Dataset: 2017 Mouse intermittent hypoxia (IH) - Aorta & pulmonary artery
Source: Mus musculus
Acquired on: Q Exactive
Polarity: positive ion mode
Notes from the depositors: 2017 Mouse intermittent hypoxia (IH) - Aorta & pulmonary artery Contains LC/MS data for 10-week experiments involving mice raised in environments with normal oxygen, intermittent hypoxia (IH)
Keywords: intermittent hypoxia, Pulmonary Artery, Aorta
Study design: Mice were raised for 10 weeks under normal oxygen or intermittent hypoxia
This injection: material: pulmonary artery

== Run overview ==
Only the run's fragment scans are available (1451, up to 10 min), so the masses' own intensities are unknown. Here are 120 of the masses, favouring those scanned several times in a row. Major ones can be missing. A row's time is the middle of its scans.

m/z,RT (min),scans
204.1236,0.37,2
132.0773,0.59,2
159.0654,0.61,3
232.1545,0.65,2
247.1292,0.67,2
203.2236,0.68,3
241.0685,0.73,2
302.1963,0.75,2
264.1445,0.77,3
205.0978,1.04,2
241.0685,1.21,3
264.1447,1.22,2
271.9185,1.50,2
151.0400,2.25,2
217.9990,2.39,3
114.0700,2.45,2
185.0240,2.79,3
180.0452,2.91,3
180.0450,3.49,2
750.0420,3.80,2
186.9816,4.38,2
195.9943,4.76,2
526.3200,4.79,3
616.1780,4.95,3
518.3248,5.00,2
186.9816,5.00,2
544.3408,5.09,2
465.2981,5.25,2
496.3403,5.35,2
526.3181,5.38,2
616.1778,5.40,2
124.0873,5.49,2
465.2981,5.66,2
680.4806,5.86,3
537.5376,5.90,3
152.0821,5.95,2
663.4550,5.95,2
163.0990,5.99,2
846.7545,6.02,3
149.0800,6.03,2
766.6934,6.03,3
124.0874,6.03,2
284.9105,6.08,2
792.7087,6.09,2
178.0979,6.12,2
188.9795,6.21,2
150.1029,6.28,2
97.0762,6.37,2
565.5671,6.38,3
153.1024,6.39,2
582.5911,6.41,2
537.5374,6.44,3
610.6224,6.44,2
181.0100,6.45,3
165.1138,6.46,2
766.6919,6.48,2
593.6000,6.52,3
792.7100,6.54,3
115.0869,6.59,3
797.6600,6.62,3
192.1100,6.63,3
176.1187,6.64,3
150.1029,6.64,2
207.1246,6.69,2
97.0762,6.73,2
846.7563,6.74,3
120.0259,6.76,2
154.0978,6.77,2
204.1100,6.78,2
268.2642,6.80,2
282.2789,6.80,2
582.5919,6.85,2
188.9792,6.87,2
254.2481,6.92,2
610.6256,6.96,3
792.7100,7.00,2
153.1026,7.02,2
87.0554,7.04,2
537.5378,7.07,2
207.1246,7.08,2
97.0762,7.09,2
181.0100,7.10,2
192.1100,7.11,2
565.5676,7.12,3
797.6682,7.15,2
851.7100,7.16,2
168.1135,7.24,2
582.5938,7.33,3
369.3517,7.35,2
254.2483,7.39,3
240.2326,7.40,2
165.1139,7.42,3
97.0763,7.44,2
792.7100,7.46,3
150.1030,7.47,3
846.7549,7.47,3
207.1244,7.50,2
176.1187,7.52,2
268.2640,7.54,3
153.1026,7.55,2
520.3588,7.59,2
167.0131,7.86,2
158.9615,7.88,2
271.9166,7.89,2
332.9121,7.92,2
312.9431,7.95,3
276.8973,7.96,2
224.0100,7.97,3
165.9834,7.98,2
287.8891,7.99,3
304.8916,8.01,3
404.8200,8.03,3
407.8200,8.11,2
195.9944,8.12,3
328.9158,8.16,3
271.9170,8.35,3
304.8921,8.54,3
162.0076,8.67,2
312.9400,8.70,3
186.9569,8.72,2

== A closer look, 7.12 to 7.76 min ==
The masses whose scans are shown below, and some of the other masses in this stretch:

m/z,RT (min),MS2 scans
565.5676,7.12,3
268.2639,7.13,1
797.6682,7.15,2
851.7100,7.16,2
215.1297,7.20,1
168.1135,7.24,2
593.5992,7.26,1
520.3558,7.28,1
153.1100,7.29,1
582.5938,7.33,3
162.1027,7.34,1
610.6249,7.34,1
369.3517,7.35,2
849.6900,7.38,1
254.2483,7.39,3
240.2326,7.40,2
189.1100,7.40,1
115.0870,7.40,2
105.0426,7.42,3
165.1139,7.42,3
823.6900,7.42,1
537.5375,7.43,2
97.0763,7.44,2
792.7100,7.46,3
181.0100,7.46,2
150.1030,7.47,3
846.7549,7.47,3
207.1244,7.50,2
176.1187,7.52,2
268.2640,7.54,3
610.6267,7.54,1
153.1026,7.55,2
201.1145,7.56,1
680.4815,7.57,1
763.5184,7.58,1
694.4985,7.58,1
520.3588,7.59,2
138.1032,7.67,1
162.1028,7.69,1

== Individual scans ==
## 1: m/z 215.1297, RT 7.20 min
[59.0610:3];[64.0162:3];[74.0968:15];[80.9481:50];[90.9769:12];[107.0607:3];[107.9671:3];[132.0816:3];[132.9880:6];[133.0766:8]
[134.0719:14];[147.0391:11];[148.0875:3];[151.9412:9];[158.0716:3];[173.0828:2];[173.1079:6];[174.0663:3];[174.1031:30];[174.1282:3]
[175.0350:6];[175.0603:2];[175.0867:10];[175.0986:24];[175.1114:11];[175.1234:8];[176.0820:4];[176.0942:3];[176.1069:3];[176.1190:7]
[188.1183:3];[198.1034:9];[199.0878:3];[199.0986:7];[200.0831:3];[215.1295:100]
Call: Ion formula probably C12H15N4+. This spectrum alone may not be enough to confirm it.
Assigned peaks: 59.0610: C2H7N2+; 107.0607: C6H7N2+; 132.0816: C9H10N+; 133.0766: C8H9N2+; 134.0719: C7H8N3+; 148.0875: C8H10N3+; 158.0716: C9H8N3+; 173.0828: C9H9N4+; 173.1079: C11H13N2+; 174.1031: C10H12N3+; 175.0986: C9H11N4+; 175.1114: C10H13N3+•; 175.1234: C11H15N2+; 176.1190: C10H14N3+; 188.1183: C11H14N3+; 198.1034: C12H12N3+; 199.0986: C11H11N4+; 215.1295: precursor

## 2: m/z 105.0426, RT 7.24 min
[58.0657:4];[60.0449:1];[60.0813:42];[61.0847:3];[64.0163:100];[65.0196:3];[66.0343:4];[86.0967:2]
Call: Ion formula probably C4H6N2Na+. Another ion of the same compound would help confirm this.
Assigned peaks: 64.0163: C2H3NNa+

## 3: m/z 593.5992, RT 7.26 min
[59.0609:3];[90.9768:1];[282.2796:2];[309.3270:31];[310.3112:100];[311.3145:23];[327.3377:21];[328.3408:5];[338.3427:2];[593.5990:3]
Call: [M+H]+ of C38H76N2O2; probably CCCCCCCCCCCCCCCCCC(=O)NCCNC(=O)CCCCCCCCCCCCCCCCC or a near isomer.
Assigned peaks: 309.3270: C20H41N2+; 310.3112: C20H40NO+; 327.3377: C20H43N2O+; 593.5990: precursor

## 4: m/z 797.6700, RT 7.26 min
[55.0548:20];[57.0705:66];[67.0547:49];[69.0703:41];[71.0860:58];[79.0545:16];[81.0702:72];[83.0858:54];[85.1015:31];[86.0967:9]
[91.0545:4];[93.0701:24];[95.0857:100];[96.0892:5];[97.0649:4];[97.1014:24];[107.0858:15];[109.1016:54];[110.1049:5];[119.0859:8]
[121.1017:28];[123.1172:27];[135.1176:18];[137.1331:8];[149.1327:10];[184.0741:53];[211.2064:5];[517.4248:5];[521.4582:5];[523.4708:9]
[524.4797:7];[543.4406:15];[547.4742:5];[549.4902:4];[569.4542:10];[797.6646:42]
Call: Small ions: 149.1327 C11H17+, 137.1331 C10H17+, 135.1176 C10H15+, 123.1172 C9H15+, 121.1017 C9H13+, 119.0859 C9H11+, 109.1016 C8H13+, 107.0858 C8H11+, 97.1014 C7H13+, 95.0857 C7H11+, 93.0701 C7H9+, 86.0967 C5H12N+, 85.1015 C6H13+, 83.0858 C6H11+, 81.0702 C6H9+, 79.0545 C6H7+, 71.0860 C5H11+, 69.0703 C5H9+, 67.0547 C5H7+, 57.0705 C4H9+, 55.0548 C4H7+.

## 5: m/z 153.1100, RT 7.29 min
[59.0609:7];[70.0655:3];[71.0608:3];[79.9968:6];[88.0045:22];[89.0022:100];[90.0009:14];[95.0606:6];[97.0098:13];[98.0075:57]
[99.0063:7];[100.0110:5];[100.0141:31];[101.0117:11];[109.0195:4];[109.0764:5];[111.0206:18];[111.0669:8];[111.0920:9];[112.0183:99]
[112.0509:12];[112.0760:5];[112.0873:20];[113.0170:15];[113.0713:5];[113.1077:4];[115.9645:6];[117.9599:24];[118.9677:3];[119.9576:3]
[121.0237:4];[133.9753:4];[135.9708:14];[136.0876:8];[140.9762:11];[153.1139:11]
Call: Small ions: 59.0609 C2H7N2+.

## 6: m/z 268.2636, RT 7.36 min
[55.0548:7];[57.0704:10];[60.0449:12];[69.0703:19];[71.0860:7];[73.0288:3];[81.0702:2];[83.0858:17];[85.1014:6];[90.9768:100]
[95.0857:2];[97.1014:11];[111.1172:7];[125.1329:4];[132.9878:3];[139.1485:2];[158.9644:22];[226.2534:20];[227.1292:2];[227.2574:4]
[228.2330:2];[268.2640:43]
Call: Ion formula probably C17H34NO+. Some main peaks are unassigned, so the spectrum may be mixed.

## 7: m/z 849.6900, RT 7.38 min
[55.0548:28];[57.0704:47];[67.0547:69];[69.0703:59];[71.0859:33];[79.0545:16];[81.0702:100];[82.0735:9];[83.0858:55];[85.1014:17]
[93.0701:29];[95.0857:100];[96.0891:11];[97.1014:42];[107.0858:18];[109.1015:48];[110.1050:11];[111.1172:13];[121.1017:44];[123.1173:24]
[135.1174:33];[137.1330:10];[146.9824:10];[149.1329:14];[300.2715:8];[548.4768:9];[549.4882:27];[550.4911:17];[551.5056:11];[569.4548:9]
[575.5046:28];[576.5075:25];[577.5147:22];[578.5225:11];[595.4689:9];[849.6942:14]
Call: Ion formula probably C53H94NaO6+.
Assigned peaks: 55.0548: C4H7+; 57.0704: C4H9+; 67.0547: C5H7+; 69.0703: C5H9+; 71.0859: C5H11+; 79.0545: C6H7+; 81.0702: C6H9+; 83.0858: C6H11+; 85.1014: C6H13+; 93.0701: C7H9+; 95.0857: C7H11+; 97.1014: C7H13+; 107.0858: C8H11+; 109.1015: C8H13+; 111.1172: C8H15+; 121.1017: C9H13+; 123.1173: C9H15+; 135.1174: C10H15+; 137.1330: C10H17+; 149.1329: C11H17+; 551.5056: C35H67O4+; 569.4548: C35H62NaO4+; 595.4689: C37H64NaO4+; 849.6942: precursor

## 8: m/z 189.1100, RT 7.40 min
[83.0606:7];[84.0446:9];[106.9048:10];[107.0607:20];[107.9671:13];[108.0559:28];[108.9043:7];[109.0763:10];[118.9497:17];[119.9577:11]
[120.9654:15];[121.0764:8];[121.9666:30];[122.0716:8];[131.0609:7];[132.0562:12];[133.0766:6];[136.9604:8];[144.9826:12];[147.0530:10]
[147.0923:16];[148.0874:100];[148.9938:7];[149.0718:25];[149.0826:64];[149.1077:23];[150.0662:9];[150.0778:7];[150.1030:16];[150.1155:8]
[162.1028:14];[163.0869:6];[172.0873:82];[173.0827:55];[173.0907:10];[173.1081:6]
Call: Small ions: 150.1030 C8H12N3+, 122.0716 C6H8N3+, 121.0764 C7H9N2+, 109.0763 C6H9N2+, 108.0559 C5H6N3+, 107.0607 C6H7N2+, 83.0606 C4H7N2+.

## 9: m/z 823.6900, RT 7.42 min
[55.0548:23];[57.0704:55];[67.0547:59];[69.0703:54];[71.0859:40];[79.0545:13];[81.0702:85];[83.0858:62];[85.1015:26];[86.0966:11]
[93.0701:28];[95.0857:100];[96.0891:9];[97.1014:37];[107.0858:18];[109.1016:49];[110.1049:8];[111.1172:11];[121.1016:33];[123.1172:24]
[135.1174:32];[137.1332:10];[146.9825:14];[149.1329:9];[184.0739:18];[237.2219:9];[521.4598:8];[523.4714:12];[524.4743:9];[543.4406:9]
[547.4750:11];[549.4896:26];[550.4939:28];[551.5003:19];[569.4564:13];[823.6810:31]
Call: Small ions: 149.1329 C11H17+, 137.1332 C10H17+, 135.1174 C10H15+, 123.1172 C9H15+, 121.1016 C9H13+, 111.1172 C8H15+, 109.1016 C8H13+, 107.0858 C8H11+, 97.1014 C7H13+, 95.0857 C7H11+, 93.0701 C7H9+, 86.0966 C5H12N+, 85.1015 C6H13+, 83.0858 C6H11+, 81.0702 C6H9+, 79.0545 C6H7+, 71.0859 C5H11+, 69.0703 C5H9+, 67.0547 C5H7+, 57.0704 C4H9+, 55.0548 C4H7+.

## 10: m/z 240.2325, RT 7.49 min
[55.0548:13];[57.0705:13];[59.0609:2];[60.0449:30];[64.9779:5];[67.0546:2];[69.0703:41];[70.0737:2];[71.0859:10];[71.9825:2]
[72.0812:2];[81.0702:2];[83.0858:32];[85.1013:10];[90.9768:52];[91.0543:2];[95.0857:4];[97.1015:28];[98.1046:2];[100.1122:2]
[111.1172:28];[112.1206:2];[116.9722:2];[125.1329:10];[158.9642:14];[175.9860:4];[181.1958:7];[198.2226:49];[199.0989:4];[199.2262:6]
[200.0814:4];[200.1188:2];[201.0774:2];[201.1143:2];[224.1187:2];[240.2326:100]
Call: The ion is C15H30NO+.
Assigned peaks: 55.0548: C4H7+; 57.0705: C4H9+; 60.0449: C2H6NO+; 69.0703: C5H9+; 71.0859: C5H11+; 83.0858: C6H11+; 85.1013: C6H13+; 95.0857: C7H11+; 97.1015: C7H13+; 111.1172: C8H15+; 125.1329: C9H17+; 181.1958: C13H25+; 198.2226: C13H28N+; 240.2326: precursor

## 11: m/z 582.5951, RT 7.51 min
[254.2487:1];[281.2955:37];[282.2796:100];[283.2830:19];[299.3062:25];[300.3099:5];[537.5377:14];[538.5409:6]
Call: [M+NH4]+ of C36H72N2O2; probably N-[2-(hexadecanoylamino)ethyl]octadecanamide, CCCCCCCCCCCCCCCCCC(=O)NCCNC(=O)CCCCCCCCCCCCCCC or a near isomer.
Assigned peaks: 281.2955: C18H37N2+; 282.2796: C18H36NO+; 299.3062: C18H39N2O+; 537.5377: C34H69N2O2+

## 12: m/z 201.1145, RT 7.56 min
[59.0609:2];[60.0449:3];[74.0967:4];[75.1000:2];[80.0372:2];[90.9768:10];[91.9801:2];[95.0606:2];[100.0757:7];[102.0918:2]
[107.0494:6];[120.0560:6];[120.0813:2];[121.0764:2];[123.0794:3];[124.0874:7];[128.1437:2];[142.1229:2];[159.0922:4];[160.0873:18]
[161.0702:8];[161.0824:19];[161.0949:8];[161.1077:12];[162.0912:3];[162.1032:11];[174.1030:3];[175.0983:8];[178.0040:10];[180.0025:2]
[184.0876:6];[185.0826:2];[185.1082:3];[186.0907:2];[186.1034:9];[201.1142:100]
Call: Ion formula probably C11H13N4+. A better scan would help confirm this.
Assigned peaks: 59.0609: C2H7N2+; 80.0372: C4H4N2+•; 95.0606: C5H7N2+; 120.0560: C6H6N3+; 120.0813: C8H10N+; 121.0764: C7H9N2+; 123.0794: C6H9N3+•; 124.0874: C6H10N3+; 159.0922: C10H11N2+; 160.0873: C9H10N3+; 161.0824: C8H9N4+; 161.0949: C9H11N3+•; 161.1077: C10H13N2+; 162.0912: C8H10N4+•; 162.1032: C9H12N3+; 174.1030: C10H12N3+; 175.0983: C9H11N4+; 184.0876: C11H10N3+; 185.0826: C10H9N4+; 201.1142: precursor

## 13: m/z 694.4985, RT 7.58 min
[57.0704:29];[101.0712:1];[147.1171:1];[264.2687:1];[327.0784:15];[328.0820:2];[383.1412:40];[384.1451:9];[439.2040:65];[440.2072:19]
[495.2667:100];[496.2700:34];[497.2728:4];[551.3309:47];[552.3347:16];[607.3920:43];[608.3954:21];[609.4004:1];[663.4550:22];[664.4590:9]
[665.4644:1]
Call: Losses from the precursor: CH5N to 663.4550. Small ions: 57.0704 C4H9+.

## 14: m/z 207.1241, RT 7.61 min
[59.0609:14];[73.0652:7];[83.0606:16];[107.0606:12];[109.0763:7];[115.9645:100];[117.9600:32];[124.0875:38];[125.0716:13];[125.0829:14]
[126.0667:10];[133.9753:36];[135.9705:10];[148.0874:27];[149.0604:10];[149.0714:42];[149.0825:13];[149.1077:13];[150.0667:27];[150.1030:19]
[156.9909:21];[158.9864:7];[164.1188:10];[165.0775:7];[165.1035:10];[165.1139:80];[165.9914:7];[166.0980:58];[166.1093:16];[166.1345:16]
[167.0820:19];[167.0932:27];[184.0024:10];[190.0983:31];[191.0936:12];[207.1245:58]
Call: The ion is C10H15N4O+. Another ion of the same compound would help confirm this.
Assigned peaks: 59.0609: C2H7N2+; 73.0652: C4H9O+; 83.0606: C4H7N2+; 107.0606: C6H7N2+; 109.0763: C6H9N2+; 124.0875: C6H10N3+; 125.0716: C6H9N2O+; 125.0829: C5H9N4+; 126.0667: C5H8N3O+; 148.0874: C8H10N3+; 149.0714: C8H9N2O+; 149.0825: C7H9N4+; 149.1077: C9H13N2+; 150.0667: C7H8N3O+; 150.1030: C8H12N3+; 164.1188: C9H14N3+; 165.0775: C7H9N4O+; 165.1035: C9H13N2O+; 165.1139: C8H13N4+; 166.0980: C8H12N3O+; 167.0932: C7H11N4O+; 190.0983: C10H12N3O+; 191.0936: C9H11N4O+; 207.1245: precursor

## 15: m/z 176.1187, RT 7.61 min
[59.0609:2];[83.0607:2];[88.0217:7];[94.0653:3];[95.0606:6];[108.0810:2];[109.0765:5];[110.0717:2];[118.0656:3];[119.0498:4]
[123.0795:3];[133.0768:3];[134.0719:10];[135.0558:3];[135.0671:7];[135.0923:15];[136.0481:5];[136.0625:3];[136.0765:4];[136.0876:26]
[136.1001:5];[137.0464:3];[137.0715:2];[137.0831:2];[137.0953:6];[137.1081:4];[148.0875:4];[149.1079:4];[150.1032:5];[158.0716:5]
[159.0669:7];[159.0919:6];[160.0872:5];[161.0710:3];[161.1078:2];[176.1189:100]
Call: Ion formula probably C10H14N3+.
Assigned peaks: 59.0609: C2H7N2+; 83.0607: C4H7N2+; 94.0653: C6H8N+; 95.0606: C5H7N2+; 108.0810: C7H10N+; 109.0765: C6H9N2+; 110.0717: C5H8N3+; 118.0656: C8H8N+; 123.0795: C6H9N3+•; 133.0768: C8H9N2+; 134.0719: C7H8N3+; 135.0923: C8H11N2+; 136.0876: C7H10N3+; 136.1001: C8H12N2+•; 137.0953: C7H11N3+•; 137.1081: C8H13N2+; 148.0875: C8H10N3+; 149.1079: C9H13N2+; 150.1032: C8H12N3+; 159.0919: C10H11N2+; 160.0872: C9H10N3+; 176.1189: precursor

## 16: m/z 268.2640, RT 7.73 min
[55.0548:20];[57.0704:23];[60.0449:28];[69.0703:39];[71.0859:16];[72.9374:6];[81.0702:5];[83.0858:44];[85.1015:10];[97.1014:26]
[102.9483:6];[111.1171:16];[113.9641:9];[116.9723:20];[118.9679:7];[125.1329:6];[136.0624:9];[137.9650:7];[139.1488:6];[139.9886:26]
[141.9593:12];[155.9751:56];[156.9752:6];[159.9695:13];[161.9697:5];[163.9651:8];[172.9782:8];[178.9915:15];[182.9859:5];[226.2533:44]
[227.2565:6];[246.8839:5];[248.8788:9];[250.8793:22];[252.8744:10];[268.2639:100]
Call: Ion formula probably C17H34NO+. A better scan would help confirm this.
Chance of each structure for C17H33NO [M+H]+: N-[(E)-pentadec-2-enyl]acetamide, CCCCCCCCCCCCC=CCNC(C)=O: 27%; not listed: 73%
Assigned peaks: 55.0548: C4H7+; 57.0704: C4H9+; 60.0449: C2H6NO+; 69.0703: C5H9+; 71.0859: C5H11+; 81.0702: C6H9+; 83.0858: C6H11+; 85.1015: C6H13+; 97.1014: C7H13+; 111.1171: C8H15+; 125.1329: C9H17+; 139.1488: C10H19+; 226.2533: C15H32N+; 268.2639: precursor

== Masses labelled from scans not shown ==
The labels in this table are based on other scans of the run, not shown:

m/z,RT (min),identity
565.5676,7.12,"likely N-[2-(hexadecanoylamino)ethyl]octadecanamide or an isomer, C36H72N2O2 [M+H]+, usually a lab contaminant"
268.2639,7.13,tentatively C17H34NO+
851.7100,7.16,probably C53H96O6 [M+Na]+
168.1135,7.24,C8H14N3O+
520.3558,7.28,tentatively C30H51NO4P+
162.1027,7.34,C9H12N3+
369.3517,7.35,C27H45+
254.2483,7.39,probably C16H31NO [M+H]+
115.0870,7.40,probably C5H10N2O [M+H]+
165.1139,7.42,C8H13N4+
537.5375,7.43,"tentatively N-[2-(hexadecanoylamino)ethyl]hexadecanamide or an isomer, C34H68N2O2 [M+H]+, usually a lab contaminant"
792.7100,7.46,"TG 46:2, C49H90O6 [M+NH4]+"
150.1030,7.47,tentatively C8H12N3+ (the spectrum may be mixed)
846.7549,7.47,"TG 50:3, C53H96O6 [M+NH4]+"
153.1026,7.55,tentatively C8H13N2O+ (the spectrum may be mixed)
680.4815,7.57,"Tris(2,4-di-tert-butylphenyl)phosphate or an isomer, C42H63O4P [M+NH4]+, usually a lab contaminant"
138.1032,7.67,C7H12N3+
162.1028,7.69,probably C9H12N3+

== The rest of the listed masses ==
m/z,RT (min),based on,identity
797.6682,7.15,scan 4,unlabelled
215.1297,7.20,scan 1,tentatively C12H15N4+
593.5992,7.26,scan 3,"likely CCCCCCCCCCCCCCCCCC(=O)NCCNC(=O)CCCCCCCCCCCCCCCCC or an isomer, C38H76N2O2 [M+H]+, usually a lab contaminant"
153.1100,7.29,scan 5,unlabelled
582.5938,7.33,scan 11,"likely N-[2-(hexadecanoylamino)ethyl]octadecanamide or an isomer, C36H72N2O2 [M+NH4]+, usually a lab contaminant"
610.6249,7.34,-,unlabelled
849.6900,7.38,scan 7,tentatively C53H94NaO6+
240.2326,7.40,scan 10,C15H30NO+
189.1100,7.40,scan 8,unlabelled
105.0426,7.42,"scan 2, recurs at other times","tentatively C4H6N2Na+ (perhaps background, or a peak's tail)"
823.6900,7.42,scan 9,unlabelled
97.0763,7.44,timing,probably [M+H-H2O]+ of the molecule that gives 115.0870 (C5H10N2O)
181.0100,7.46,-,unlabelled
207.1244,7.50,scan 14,probably C10H15N4O+
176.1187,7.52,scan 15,tentatively C10H14N3+
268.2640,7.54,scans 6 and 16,tentatively C17H34NO+ (the spectrum may be mixed)
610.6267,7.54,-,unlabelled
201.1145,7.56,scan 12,tentatively C11H13N4+
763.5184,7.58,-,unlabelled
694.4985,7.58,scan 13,unlabelled
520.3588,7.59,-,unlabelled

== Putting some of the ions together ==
- At 7.40 min, 2 masses probably come from one molecule, C5H10N2O: 115.0870 [M+H]+ and 97.0763 [M+H-H2O]+.